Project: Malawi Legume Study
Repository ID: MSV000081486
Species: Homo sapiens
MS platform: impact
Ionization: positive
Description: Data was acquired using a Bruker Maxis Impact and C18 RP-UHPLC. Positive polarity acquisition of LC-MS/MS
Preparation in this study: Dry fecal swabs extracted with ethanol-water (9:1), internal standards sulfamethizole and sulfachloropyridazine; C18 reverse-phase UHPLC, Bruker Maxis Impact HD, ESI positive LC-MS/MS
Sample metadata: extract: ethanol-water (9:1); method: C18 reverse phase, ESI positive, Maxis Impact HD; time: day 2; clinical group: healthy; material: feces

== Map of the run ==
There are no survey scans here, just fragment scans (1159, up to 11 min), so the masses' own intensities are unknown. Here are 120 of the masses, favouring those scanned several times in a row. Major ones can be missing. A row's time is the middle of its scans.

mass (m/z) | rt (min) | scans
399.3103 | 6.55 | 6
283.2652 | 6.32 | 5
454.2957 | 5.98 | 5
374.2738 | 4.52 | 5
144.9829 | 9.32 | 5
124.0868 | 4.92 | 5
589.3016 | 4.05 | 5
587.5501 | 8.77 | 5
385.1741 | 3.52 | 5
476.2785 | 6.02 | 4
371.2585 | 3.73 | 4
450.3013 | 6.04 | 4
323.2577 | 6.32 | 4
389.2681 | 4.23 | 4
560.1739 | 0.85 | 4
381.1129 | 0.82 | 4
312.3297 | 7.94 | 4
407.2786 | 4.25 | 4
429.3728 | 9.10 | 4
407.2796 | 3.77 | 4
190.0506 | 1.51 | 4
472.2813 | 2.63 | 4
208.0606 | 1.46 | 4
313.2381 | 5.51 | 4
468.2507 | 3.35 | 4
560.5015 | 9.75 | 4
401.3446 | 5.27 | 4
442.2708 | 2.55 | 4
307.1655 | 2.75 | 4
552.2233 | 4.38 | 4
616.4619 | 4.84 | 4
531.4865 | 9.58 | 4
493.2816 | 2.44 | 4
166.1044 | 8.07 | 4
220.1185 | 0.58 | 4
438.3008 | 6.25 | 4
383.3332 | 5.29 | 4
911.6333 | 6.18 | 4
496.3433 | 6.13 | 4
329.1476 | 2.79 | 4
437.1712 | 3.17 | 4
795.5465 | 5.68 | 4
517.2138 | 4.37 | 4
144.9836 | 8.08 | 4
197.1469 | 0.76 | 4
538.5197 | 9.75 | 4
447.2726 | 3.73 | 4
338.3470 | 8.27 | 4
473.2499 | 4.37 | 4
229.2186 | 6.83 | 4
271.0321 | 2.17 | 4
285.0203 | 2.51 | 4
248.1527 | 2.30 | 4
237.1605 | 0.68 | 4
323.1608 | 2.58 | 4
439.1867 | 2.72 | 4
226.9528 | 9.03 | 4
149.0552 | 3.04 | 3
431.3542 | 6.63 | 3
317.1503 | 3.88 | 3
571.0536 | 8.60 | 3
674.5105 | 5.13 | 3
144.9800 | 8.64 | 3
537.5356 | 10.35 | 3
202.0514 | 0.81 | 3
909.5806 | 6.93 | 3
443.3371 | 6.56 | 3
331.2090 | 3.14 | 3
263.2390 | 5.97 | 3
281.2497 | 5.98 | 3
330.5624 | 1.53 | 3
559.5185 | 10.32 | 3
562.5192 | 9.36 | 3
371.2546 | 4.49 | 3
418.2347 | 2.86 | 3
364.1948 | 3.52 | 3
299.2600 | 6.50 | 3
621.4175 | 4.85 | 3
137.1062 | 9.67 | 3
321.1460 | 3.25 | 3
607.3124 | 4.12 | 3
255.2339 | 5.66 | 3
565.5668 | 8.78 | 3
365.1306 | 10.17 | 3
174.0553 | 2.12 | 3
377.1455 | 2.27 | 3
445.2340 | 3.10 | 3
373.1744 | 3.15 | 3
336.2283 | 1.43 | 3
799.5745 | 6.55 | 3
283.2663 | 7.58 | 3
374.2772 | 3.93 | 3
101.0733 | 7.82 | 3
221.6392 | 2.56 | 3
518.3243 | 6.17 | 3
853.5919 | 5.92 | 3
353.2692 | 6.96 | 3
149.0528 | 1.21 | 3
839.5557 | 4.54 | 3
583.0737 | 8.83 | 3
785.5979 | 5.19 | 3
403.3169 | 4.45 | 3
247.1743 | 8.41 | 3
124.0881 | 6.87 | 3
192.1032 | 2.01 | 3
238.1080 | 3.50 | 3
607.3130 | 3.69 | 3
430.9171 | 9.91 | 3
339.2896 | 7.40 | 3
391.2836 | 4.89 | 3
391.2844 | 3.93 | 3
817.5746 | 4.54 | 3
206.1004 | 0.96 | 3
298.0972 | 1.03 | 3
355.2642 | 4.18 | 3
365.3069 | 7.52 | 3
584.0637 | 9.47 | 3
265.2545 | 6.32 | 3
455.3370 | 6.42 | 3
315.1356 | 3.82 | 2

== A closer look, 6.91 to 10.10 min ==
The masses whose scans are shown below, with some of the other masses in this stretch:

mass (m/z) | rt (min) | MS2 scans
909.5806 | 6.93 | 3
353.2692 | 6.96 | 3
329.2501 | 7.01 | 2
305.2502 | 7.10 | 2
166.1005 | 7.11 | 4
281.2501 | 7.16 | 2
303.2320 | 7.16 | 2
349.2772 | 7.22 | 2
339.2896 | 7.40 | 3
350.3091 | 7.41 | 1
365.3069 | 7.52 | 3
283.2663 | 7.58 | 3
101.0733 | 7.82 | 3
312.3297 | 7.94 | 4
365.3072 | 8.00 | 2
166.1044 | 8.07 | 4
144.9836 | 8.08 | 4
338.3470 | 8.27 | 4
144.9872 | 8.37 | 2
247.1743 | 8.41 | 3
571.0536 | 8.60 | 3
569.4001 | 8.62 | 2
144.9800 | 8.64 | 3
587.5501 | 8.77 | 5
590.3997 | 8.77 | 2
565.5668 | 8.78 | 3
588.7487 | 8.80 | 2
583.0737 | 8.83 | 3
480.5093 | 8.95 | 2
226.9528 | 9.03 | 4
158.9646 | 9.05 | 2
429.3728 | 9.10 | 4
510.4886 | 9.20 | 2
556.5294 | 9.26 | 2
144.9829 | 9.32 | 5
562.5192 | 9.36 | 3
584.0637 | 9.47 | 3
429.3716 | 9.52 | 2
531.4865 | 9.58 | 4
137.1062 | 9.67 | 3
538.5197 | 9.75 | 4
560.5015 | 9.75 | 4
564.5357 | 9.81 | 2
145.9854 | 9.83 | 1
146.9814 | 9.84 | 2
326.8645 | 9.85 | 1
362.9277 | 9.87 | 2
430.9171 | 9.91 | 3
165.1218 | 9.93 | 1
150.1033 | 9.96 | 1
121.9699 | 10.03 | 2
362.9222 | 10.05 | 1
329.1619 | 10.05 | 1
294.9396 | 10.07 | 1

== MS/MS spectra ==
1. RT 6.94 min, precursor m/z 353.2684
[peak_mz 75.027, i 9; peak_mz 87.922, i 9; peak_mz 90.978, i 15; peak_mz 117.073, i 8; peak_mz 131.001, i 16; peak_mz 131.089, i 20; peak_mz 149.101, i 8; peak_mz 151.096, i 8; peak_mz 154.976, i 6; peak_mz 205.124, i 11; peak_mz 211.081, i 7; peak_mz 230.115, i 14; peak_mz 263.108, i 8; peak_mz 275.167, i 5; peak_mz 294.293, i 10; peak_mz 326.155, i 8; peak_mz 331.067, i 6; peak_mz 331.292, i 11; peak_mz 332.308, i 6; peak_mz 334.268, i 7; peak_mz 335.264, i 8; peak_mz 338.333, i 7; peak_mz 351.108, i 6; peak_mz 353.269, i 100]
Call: Tentative composition C21H37O4+. This scan alone may not settle the call.

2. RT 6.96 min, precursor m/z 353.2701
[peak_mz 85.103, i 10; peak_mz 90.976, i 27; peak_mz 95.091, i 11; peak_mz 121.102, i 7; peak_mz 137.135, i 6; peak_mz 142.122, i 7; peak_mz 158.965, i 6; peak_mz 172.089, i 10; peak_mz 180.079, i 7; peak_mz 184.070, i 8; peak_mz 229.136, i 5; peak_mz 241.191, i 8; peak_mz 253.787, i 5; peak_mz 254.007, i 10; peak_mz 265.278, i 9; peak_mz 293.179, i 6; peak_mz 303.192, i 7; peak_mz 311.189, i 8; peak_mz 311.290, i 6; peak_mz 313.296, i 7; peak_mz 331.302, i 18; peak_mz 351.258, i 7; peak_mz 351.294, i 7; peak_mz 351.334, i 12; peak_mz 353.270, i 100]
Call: Tentative composition C21H37O4+. This scan alone may not settle the call.

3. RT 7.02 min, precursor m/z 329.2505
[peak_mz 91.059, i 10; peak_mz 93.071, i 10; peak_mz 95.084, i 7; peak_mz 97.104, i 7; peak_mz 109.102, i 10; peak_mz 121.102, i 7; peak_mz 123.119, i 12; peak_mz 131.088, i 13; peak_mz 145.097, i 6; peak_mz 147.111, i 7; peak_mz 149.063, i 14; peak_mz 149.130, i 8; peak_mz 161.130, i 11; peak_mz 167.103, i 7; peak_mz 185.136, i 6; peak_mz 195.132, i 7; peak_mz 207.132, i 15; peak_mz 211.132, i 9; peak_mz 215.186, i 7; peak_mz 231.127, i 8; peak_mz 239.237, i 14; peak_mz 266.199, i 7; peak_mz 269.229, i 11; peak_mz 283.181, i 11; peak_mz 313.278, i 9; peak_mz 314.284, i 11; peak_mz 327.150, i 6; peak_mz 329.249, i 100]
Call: Tentative composition C22H33O2+. This scan alone may not settle the call.

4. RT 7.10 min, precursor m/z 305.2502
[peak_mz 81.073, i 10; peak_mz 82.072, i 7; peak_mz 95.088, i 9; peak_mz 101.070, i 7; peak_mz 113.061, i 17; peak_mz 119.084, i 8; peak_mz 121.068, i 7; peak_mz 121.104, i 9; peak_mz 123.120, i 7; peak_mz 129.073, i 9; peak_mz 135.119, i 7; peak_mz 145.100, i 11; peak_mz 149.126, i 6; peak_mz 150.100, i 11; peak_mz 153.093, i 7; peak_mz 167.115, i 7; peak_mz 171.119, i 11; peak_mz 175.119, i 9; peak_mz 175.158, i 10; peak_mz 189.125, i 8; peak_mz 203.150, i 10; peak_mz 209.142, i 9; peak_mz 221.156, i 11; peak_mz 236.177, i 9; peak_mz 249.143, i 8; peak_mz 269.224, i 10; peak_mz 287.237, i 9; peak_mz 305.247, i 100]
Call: Ion formula C20H33O2+; adduct and structure open. This scan alone may not settle the call.

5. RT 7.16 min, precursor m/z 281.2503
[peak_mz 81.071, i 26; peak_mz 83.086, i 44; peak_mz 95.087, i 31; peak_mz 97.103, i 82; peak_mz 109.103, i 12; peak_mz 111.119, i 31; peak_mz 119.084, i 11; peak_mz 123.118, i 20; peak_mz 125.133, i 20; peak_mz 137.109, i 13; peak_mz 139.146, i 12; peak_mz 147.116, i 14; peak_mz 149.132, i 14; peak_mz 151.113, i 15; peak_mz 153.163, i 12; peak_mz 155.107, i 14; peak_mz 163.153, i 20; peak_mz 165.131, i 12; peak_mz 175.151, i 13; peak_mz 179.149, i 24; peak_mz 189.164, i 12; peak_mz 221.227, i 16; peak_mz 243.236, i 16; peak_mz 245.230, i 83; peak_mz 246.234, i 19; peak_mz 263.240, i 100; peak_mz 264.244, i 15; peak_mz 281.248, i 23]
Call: Ion formula C18H33O2+; adduct and structure open. This scan alone may not settle the call.

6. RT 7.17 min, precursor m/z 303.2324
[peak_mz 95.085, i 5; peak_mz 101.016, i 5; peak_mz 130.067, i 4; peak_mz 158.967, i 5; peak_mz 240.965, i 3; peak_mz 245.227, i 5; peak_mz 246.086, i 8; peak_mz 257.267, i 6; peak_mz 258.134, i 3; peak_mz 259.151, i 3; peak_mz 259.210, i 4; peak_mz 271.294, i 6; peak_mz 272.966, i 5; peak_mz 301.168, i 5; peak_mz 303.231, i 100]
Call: Ion formula C20H31O2+; adduct and structure open. This scan alone may not settle the call.

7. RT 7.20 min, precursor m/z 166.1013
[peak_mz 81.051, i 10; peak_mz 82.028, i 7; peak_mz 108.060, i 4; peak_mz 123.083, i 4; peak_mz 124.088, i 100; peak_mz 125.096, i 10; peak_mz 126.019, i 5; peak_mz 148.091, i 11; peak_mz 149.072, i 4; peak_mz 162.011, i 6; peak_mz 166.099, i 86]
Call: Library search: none. No formula scored well. Precursor loses H2O to 148.091.

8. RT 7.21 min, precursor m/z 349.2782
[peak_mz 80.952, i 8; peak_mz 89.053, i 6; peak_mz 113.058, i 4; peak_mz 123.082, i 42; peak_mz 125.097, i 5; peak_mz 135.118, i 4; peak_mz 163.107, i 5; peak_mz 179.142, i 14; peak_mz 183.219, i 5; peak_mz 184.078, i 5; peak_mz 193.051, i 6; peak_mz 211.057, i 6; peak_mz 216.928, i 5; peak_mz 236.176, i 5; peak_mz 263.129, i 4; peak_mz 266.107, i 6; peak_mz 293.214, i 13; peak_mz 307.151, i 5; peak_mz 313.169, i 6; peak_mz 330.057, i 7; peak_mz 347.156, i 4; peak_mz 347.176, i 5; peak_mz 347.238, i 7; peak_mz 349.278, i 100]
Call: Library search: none. No formula scored well. Precursor loses C4H8 to 293.214. Fragments with one fitting formula: 163.107 C6H15N2O3+, 135.118 C10H15+.

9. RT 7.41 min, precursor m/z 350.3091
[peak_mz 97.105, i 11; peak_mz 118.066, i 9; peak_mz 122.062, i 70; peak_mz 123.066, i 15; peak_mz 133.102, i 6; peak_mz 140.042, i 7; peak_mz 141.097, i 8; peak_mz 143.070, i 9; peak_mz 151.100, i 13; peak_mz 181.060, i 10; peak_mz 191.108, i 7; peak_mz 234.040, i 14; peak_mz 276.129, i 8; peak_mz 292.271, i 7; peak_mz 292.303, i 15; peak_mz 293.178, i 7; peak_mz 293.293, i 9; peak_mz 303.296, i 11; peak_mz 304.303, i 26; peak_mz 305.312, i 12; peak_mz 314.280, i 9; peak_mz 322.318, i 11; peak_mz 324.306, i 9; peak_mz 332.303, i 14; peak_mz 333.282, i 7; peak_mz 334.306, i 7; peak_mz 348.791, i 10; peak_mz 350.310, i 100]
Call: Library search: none. No formula scored well. Precursor loses NH3 to 333.282, CH2O2 to 304.303. Fragments with one fitting formula: 133.102 C10H13+, 118.066 C8H8N+.

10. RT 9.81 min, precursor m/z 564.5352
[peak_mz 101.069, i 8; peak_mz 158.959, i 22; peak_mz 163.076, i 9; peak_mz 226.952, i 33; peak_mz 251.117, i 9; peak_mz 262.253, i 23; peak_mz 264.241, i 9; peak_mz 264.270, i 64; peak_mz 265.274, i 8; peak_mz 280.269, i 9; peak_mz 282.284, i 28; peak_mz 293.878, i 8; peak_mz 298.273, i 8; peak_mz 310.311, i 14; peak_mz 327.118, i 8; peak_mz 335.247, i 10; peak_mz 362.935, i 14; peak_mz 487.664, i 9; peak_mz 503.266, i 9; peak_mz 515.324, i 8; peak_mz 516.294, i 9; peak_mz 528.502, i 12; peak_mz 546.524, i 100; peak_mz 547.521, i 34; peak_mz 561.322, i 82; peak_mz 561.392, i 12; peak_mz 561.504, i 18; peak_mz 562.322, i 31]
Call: Probably Cer 36:2;O2, C36H69NO3, as [M+H]+. Much of the strong signal is not assigned to this ion.

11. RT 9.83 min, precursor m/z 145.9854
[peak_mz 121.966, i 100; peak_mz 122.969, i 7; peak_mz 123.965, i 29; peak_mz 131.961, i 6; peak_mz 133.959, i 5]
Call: Reads as inorganic or metal-containing ion. (p = 0.80)

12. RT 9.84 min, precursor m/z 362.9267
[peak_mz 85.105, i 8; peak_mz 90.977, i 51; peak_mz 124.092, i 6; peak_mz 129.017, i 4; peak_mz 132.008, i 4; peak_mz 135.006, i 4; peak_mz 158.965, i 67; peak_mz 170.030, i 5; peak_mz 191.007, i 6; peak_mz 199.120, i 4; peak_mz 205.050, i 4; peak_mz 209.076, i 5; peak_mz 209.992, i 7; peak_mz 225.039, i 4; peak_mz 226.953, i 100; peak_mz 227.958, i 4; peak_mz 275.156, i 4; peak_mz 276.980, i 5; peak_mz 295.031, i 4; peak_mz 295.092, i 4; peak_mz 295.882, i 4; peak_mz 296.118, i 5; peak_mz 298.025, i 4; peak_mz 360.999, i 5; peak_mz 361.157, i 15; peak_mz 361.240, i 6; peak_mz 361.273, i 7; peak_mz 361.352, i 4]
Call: Reads as salt cluster ion. (p = 0.80)

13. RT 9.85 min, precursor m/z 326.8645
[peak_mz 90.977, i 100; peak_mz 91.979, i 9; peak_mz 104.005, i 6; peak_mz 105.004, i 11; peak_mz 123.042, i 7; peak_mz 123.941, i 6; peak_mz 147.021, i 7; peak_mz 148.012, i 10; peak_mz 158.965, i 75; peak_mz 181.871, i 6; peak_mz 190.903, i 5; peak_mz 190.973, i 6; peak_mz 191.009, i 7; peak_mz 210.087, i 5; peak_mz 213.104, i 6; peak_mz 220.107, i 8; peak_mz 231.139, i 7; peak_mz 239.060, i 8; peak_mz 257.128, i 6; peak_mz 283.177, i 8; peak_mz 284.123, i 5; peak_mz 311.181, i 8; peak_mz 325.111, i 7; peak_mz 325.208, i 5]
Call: Reads as inorganic or metal-containing ion. (p = 0.80)

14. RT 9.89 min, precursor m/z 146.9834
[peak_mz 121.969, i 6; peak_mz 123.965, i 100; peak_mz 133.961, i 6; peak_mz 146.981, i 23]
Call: Reads as inorganic or metal-containing ion. (p = 0.80)

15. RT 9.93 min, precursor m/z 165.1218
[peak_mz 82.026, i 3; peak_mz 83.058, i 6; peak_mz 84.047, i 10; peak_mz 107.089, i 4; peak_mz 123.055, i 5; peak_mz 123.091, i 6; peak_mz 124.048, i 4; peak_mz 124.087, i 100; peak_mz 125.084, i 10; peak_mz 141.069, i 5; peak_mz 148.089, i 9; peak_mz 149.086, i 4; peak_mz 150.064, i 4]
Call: C9H14N3+; most likely C9H13N3 as [M+H]+. No structure assigned. What was isolated is the M+1 isotope of that ion. (p = 0.82)

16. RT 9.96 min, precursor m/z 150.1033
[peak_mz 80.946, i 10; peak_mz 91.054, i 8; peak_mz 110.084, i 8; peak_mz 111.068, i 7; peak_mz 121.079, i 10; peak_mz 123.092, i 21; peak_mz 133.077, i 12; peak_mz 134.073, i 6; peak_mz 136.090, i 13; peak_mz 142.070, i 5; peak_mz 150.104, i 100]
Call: Tentative composition C8H12N3+. (p = 0.65).
Possible structures for C8H11N3 [M+H]+ (probability): 2,3-dihydro-1H-isoindole-4,7-diamine, Nc1ccc(N)c2c1CNC2 (4%); 2-methyl-5,6,7,8-tetrahydropyrido[4,3-d]pyrimidine, Cc1ncc2c(n1)CCNC2 (3%); 4,5,6-trimethylpyridine-2,3-diimine, CC1=NC(=N)C(=N)C(C)=C1C (3%); none of these (90%)
Annotated peaks: 91.054 C7H7+ (loss of CH5N3); 123.092 C7H11N2+ (loss of HCN); 133.077 C8H9N2+ (loss of NH3); 150.104 C8H12N3+ precursor

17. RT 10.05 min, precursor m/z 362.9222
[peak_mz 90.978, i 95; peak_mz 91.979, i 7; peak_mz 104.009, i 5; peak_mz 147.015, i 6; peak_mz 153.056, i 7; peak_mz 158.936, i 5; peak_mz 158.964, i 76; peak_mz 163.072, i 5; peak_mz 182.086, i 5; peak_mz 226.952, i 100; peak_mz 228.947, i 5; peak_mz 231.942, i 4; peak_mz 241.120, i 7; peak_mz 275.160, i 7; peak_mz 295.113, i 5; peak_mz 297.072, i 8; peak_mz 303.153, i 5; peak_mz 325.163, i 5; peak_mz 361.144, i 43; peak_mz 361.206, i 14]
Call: Reads as inorganic or metal-containing ion. (p = 0.80)

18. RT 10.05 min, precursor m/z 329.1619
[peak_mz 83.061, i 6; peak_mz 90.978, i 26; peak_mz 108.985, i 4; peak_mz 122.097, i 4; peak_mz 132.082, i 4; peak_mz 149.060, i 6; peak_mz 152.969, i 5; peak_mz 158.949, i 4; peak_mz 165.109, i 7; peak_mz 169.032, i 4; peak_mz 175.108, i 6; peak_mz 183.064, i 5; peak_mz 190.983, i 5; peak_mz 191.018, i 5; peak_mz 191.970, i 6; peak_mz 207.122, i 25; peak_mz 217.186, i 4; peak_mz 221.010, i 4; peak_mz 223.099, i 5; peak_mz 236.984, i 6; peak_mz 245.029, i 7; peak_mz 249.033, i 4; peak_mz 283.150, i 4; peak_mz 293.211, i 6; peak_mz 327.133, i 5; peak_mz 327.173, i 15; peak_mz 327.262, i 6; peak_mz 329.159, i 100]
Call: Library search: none. No formula scored well. Fragments with one fitting formula: 132.082 C9H10N+, 122.097 C8H12N+, 83.061 C4H7N2+.

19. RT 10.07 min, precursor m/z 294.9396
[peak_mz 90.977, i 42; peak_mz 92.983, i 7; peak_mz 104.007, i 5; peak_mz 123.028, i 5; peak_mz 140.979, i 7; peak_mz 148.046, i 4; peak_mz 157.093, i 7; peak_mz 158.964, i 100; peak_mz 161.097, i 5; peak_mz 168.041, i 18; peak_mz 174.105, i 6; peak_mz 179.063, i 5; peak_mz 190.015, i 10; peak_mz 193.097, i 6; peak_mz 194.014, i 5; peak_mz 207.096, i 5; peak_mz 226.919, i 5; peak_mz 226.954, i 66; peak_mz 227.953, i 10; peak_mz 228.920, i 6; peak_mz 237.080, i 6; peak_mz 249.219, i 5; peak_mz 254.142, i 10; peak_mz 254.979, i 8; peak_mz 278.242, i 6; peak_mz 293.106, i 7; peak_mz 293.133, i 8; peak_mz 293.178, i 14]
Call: Reads as salt cluster ion. (p = 0.97)

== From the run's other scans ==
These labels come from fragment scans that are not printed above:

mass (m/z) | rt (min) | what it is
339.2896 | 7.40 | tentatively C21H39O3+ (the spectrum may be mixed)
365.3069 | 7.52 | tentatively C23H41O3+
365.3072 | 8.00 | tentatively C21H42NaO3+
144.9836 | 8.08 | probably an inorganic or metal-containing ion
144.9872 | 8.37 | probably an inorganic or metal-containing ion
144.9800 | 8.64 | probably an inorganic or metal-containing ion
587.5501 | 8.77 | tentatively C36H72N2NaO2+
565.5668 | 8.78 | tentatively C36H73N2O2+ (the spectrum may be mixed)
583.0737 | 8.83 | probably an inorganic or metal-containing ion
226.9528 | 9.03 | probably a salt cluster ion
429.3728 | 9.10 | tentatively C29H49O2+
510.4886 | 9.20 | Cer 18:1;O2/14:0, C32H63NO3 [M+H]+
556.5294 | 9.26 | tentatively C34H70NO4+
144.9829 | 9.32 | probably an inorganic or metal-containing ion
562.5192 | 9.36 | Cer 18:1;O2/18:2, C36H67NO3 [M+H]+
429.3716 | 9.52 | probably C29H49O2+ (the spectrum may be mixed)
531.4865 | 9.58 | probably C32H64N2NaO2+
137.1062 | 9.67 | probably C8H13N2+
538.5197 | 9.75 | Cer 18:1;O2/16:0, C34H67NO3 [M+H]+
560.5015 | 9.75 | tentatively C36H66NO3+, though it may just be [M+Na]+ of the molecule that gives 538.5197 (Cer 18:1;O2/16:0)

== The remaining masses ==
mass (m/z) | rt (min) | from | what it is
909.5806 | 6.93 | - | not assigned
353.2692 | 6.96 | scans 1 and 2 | tentatively C21H37O4+
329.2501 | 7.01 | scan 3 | tentatively C22H33O2+
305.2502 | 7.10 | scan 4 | probably C20H33O2+
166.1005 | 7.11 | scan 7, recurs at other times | not assigned (perhaps background, or a peak's tail)
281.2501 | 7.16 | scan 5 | probably C18H33O2+
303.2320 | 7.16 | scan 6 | probably C20H31O2+
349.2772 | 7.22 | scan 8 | not assigned
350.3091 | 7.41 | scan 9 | not assigned
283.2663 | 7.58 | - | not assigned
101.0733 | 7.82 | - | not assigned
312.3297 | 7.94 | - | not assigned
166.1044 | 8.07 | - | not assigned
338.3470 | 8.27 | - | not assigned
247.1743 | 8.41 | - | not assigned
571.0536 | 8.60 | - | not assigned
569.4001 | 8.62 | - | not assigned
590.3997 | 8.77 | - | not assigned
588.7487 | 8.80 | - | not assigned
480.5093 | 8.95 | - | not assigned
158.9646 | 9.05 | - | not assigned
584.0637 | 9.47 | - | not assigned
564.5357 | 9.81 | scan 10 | likely Cer 36:2;O2, C36H69NO3 [M+H]+ (the spectrum may be mixed)
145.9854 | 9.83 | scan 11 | probably an inorganic or metal-containing ion
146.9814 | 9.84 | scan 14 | probably an inorganic or metal-containing ion
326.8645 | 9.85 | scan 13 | probably an inorganic or metal-containing ion
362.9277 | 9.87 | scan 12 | probably a salt cluster ion
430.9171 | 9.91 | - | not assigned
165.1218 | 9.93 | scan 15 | perhaps an isotope peak of C9H14N3+
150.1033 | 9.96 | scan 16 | tentatively C8H12N3+
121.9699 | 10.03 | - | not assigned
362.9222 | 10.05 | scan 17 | probably an inorganic or metal-containing ion
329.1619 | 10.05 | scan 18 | not assigned
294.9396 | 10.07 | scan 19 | probably a salt cluster ion